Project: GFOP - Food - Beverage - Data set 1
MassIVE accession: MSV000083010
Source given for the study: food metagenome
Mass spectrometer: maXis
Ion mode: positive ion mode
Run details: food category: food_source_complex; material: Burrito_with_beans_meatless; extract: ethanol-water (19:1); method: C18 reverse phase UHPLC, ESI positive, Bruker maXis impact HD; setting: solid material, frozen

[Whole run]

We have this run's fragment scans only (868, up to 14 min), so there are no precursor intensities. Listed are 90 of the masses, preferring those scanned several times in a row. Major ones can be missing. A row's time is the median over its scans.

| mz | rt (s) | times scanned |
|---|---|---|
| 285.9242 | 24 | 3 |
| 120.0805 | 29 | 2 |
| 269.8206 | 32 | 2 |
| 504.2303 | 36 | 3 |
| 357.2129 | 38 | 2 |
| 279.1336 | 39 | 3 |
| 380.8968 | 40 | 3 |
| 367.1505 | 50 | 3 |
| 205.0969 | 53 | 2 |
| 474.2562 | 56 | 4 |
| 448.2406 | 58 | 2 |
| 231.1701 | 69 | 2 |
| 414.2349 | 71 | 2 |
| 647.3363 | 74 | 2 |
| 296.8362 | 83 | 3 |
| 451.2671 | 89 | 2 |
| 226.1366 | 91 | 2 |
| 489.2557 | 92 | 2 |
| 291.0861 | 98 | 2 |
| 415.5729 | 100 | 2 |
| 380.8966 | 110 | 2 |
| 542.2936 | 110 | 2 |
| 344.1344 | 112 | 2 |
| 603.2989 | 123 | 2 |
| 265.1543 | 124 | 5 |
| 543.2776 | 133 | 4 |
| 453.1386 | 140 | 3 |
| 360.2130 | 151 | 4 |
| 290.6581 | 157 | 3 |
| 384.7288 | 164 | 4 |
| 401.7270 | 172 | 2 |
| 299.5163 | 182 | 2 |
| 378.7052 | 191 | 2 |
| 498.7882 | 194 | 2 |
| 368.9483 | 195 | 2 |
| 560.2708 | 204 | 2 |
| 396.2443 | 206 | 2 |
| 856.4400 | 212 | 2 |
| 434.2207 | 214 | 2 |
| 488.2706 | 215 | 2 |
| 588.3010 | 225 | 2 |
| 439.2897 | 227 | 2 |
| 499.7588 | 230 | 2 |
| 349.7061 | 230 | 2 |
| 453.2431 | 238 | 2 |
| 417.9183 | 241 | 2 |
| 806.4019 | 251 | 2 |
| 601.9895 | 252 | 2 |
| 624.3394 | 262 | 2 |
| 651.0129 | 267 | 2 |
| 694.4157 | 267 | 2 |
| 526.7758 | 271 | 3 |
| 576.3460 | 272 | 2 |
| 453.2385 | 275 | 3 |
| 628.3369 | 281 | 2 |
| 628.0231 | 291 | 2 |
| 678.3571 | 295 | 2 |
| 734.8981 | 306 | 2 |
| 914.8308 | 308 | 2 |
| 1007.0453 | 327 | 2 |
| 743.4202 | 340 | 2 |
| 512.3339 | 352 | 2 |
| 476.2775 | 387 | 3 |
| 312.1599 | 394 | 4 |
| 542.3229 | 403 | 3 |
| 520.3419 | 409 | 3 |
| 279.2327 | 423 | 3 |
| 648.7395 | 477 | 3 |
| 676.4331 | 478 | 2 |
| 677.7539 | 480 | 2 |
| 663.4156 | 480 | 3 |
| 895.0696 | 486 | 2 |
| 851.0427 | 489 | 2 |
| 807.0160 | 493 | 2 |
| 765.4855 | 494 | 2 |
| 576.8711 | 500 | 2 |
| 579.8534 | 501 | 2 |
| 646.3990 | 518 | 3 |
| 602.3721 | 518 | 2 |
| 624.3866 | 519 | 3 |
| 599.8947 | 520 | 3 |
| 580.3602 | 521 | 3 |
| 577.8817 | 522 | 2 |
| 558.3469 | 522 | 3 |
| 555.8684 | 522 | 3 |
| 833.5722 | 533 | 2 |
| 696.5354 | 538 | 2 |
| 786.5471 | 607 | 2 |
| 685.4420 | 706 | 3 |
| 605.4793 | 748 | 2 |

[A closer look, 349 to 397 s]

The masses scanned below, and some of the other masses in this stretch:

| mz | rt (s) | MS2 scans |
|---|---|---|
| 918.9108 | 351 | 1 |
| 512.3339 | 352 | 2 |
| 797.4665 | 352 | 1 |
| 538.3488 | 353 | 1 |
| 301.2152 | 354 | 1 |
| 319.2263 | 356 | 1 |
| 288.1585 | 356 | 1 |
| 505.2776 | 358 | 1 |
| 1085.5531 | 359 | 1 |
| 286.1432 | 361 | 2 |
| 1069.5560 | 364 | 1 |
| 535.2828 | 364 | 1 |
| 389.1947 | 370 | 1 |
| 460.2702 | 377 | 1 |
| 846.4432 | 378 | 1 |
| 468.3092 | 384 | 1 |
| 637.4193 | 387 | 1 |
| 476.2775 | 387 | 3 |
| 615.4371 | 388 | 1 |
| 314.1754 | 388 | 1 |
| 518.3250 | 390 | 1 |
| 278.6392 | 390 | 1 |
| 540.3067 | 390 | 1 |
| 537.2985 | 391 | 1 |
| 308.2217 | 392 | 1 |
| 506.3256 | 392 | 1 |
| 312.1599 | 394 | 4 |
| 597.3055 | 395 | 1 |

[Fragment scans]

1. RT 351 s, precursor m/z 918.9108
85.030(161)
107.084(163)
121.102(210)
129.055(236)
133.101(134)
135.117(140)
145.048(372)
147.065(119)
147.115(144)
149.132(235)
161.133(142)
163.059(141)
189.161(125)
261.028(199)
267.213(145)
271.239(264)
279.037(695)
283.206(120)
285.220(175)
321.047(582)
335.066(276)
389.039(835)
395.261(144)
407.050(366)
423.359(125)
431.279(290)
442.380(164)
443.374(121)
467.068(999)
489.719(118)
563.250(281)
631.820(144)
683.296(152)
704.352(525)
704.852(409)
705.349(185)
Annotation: By mass alone: 121.102 C9H13+, 85.030 C4H5O2+. No formula scored well. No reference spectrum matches.

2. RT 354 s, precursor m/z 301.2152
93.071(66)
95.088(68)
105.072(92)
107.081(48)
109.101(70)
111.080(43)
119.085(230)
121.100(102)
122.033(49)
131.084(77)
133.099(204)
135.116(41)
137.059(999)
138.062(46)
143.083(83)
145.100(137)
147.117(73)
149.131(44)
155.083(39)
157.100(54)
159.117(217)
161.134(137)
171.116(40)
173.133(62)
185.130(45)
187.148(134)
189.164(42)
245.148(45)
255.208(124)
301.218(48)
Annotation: Ion formula C20H29O2+; adduct and structure open. (p = 0.99).
Fragment ions:
- 93.071 = C7H9+
- 105.072 = C8H9+
- 109.101 = C8H13+
- 111.080 = C7H11O+
- 119.085 = C9H11+
- 121.100 = C9H13+
- 131.084 = C10H11+
- 133.099 = C10H13+
- 135.116 = C10H15+
- 137.059 = C8H9O2+
- 143.083 = C11H11+
- 145.100 = C11H13+
- 147.117 = C11H15+
- 149.131 = C11H17+
- 157.100 = C12H13+
- 159.117 = C12H15+
- 161.134 = C12H17+
- 171.116 = C13H15+
- 173.133 = C13H17+
- 185.130 = C14H17+
- 187.148 = C14H19+
- 189.164 = C14H21+
- 255.208 = C19H27+
- 301.218 = C20H29O2+ (precursor)

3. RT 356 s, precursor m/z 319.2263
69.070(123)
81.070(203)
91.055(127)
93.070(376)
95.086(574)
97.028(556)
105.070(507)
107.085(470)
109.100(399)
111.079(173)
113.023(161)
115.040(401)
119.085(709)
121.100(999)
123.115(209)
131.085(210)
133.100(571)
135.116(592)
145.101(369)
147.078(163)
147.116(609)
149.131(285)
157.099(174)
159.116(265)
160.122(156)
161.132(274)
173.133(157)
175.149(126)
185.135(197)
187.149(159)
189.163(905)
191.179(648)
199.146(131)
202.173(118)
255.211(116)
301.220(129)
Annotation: Ion formula C20H31O3+; adduct and structure open. (p = 1.00).
Fragment ions:
- 69.070 = C5H9+
- 81.070 = C6H9+
- 91.055 = C7H7+
- 93.070 = C7H9+
- 95.086 = C7H11+
- 97.028 = C5H5O2+
- 105.070 = C8H9+
- 107.085 = C8H11+
- 109.100 = C8H13+
- 111.079 = C7H11O+
- 113.023 = C5H5O3+
- 115.040 = C5H7O3+
- 119.085 = C9H11+
- 121.100 = C9H13+
- 123.115 = C9H15+
- 131.085 = C10H11+
- 133.100 = C10H13+
- 135.116 = C10H15+
- 145.101 = C11H13+
- 147.078 = C10H11O+
- 147.116 = C11H15+
- 149.131 = C11H17+
- 157.099 = C12H13+
- 159.116 = C12H15+
- 161.132 = C12H17+
- 173.133 = C13H17+
- 175.149 = C13H19+
- 187.149 = C14H19+
- 189.163 = C14H21+
- 191.179 = C14H23+
- 199.146 = C15H19+
- 255.211 = C19H27+

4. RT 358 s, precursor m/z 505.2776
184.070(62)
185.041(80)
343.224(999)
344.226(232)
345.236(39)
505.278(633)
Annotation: Ion formula C26H42NaO8+; adduct and structure open. (p = 0.96).
Fragment ions:
- 185.041 = C6H10NaO5+
- 343.224 = C20H32NaO3+
- 505.278 = C26H42NaO8+ (precursor)

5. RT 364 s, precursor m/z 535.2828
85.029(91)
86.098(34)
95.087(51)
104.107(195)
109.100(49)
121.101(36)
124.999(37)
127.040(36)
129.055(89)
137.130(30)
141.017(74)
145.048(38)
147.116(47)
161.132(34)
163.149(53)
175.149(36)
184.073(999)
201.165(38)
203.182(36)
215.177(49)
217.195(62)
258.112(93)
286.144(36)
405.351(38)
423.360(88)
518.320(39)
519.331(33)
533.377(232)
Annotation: By mass alone: 163.149 C12H19+, 104.107 C5H14NO+, 85.029 C4H5O2+. No formula scored well. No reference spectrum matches.

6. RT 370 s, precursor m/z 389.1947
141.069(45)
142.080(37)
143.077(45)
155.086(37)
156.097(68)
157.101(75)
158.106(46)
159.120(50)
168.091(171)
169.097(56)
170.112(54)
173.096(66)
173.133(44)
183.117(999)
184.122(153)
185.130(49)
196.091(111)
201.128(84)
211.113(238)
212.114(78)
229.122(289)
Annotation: C22H29O6+; most likely C22H28O6 as [M+H]+. No structure assigned. (p = 0.84).
Fragment ions:
- 141.069 = C11H9+
- 157.101 = C12H13+
- 173.096 = C12H13O+
- 173.133 = C13H17+
- 183.117 = C14H15+
- 185.130 = C14H17+
- 201.128 = C14H17O+
- 211.113 = C15H15O+
- 229.122 = C15H17O2+

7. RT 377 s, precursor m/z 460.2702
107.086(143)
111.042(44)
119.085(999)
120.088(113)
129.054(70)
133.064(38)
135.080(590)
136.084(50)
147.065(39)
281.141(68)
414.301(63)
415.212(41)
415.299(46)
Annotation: No formula scored well. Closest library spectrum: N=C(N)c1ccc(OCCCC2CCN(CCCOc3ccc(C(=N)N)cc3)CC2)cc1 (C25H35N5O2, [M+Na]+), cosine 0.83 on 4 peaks; too weak to name it.

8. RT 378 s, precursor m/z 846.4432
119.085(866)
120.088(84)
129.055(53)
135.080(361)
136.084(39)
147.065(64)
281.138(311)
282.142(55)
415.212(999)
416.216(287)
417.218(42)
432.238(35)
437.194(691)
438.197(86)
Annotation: Tentative composition C48H64NO12+. This ion alone may not settle the call. (p = 0.60).
Fragment ions:
- 119.085 = C9H11+
- 129.055 = C6H9O3+
- 135.080 = C9H11O+
- 147.065 = C6H11O4+
- 281.138 = C15H21O5+

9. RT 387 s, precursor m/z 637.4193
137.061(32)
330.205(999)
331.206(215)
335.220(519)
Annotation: Tentative composition C36H58N2NaO6+. A better scan would help confirm this. (p = 0.69)

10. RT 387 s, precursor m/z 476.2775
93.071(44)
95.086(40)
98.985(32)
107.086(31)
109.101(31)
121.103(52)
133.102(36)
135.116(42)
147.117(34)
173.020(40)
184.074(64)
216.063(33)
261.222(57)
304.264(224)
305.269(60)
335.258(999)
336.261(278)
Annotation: Ion formula C23H43NO7P+; adduct and structure open. (p = 0.94). Likely class: Glycerophospholipids. A better scan would help confirm this.
Fragment ions:
- 93.071 = C7H9+
- 121.103 = C9H13+
- 135.116 = C10H15+
- 173.020 = C3H10O6P+
- 261.222 = C18H29O+
- 304.264 = C20H34NO+
- 335.258 = C21H35O3+

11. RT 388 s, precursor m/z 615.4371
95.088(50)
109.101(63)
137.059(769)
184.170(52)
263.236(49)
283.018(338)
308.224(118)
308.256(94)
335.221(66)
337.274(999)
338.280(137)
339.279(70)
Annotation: Tentative composition C36H59N2O6+. This ion alone may not settle the call. (p = 0.57).
Fragment ions:
- 109.101 = C8H13+
- 137.059 = C8H9O2+
- 184.170 = C11H22NO+
- 263.236 = C18H31O+
- 308.256 = C19H34NO2+
- 337.274 = C21H37O3+

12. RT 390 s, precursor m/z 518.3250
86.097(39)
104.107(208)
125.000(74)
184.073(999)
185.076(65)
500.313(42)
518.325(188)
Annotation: [M+H]+ of LPC 18:3, C26H48NO7P (rule-based lipid annotation).
Fragment ions:
- 104.107 = C5H14NO+
- 125.000 = C2H6O4P+
- 500.313 = C26H47NO6P+
- 518.325 = C26H49NO7P+ (precursor)

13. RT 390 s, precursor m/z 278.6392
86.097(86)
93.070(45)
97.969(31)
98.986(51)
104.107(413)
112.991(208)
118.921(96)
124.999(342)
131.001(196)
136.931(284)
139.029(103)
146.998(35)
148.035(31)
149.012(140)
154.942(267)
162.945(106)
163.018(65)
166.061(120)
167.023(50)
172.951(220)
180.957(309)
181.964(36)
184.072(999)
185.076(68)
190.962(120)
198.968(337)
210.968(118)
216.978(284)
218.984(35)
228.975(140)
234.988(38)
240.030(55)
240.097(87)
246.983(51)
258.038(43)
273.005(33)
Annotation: No formula scored well. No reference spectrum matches.

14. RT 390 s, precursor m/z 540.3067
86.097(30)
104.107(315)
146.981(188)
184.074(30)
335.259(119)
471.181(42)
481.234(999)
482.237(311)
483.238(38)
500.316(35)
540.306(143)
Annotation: Appears at about the same time as scan 12, and together they fit one molecule, C26H48NO7P, as [M+H]+ there and [M+Na]+ here. That would make the ion C26H48NNaO7P+.
Fragment ions:
- 104.107 = C5H14NO+
- 146.981 = C2H5NaO4P+
- 335.259 = C21H35O3+
- 481.234 = C23H39NaO7P+
- 540.306 = C26H48NNaO7P+ (precursor)

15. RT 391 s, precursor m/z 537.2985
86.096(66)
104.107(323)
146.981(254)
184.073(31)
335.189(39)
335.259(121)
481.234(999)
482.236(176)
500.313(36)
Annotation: Mass differences fit C4H8 to 481.234. By mass alone: 104.107 C5H14NO+, 86.096 C5H12N+. No formula scored well. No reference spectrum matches.

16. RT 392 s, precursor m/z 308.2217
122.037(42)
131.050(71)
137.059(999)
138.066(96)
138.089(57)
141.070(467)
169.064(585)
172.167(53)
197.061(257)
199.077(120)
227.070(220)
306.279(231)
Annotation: Tentative composition C18H30NO3+. This ion alone may not settle the call. (p = 0.53).
Fragment ions:
- 131.050 = C9H7O+
- 137.059 = C8H9O2+
- 141.070 = C11H9+
- 169.064 = C12H9O+

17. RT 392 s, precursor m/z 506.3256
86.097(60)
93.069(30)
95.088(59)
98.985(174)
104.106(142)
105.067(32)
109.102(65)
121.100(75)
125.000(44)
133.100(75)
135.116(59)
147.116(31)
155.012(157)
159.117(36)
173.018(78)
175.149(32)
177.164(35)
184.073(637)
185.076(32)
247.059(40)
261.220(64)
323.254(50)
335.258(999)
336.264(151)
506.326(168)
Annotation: Lipid: LPC 17:2 (C25H48NO7P, [M+H]+).
Fragment ions:
- 86.097 = C5H12N+
- 98.985 = H4O4P+
- 104.106 = C5H14NO+
- 109.102 = C8H13+
- 121.100 = C9H13+
- 125.000 = C2H6O4P+
- 133.100 = C10H13+
- 135.116 = C10H15+
- 184.073 = C5H15NO4P+
- 261.220 = C18H29O+
- 323.254 = C20H35O3+
- 335.258 = C21H35O3+
- 506.326 = C25H49NO7P+ (precursor)

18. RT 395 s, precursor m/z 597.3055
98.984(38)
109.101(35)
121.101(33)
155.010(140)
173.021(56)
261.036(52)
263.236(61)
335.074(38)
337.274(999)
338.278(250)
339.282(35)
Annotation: A weak lead: LPI 18:2, C27H49O12P, [M+H]+. A better scan would help confirm this. (p = 0.62).
Fragment ions:
- 155.010 = C3H8O5P+
- 263.236 = C18H31O+
- 337.274 = C21H37O3+

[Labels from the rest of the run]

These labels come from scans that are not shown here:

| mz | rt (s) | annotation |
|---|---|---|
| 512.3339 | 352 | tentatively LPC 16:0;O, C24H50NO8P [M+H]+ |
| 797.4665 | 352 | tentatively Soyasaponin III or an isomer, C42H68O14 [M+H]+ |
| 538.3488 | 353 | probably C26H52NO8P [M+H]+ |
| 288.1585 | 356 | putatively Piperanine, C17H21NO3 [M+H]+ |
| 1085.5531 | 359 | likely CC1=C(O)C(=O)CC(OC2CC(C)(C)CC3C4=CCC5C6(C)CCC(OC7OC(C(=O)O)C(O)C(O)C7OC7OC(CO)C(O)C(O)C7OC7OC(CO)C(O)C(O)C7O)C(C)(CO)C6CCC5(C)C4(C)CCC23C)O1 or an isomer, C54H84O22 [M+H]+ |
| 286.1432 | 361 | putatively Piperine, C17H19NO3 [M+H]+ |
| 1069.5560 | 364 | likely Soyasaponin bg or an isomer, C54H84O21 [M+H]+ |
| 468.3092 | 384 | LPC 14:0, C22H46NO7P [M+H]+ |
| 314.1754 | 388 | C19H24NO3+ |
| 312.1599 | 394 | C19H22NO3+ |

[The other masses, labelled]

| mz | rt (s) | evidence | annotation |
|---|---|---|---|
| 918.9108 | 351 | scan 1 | unlabelled |
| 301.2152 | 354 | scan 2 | C20H29O2+ |
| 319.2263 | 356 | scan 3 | C20H31O3+ |
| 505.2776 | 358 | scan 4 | C26H42NaO8+ |
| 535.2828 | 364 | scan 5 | unlabelled |
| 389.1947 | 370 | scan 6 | probably C22H28O6 [M+H]+ |
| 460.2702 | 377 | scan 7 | unlabelled |
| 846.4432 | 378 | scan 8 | tentatively C48H64NO12+ |
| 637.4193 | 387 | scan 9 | tentatively C36H58N2NaO6+ |
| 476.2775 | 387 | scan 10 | probably C23H43NO7P+ |
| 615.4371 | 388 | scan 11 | tentatively C36H59N2O6+ |
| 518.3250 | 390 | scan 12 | LPC 18:3, C26H48NO7P [M+H]+ |
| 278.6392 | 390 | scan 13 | unlabelled |
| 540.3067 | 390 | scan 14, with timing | probably [M+Na]+ of the molecule that gives 518.3250 (LPC 18:3) |
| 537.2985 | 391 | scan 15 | unlabelled |
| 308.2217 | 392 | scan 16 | tentatively C18H30NO3+ |
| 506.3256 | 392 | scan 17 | LPC 17:2, C25H48NO7P [M+H]+ |
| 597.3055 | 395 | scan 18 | tentatively LPI 18:2, C27H49O12P [M+H]+ |

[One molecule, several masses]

- At 390 s, 2 masses probably come from one molecule, LPC 18:3 (C26H48NO7P): 518.3250 [M+H]+ and 540.3067 [M+Na]+.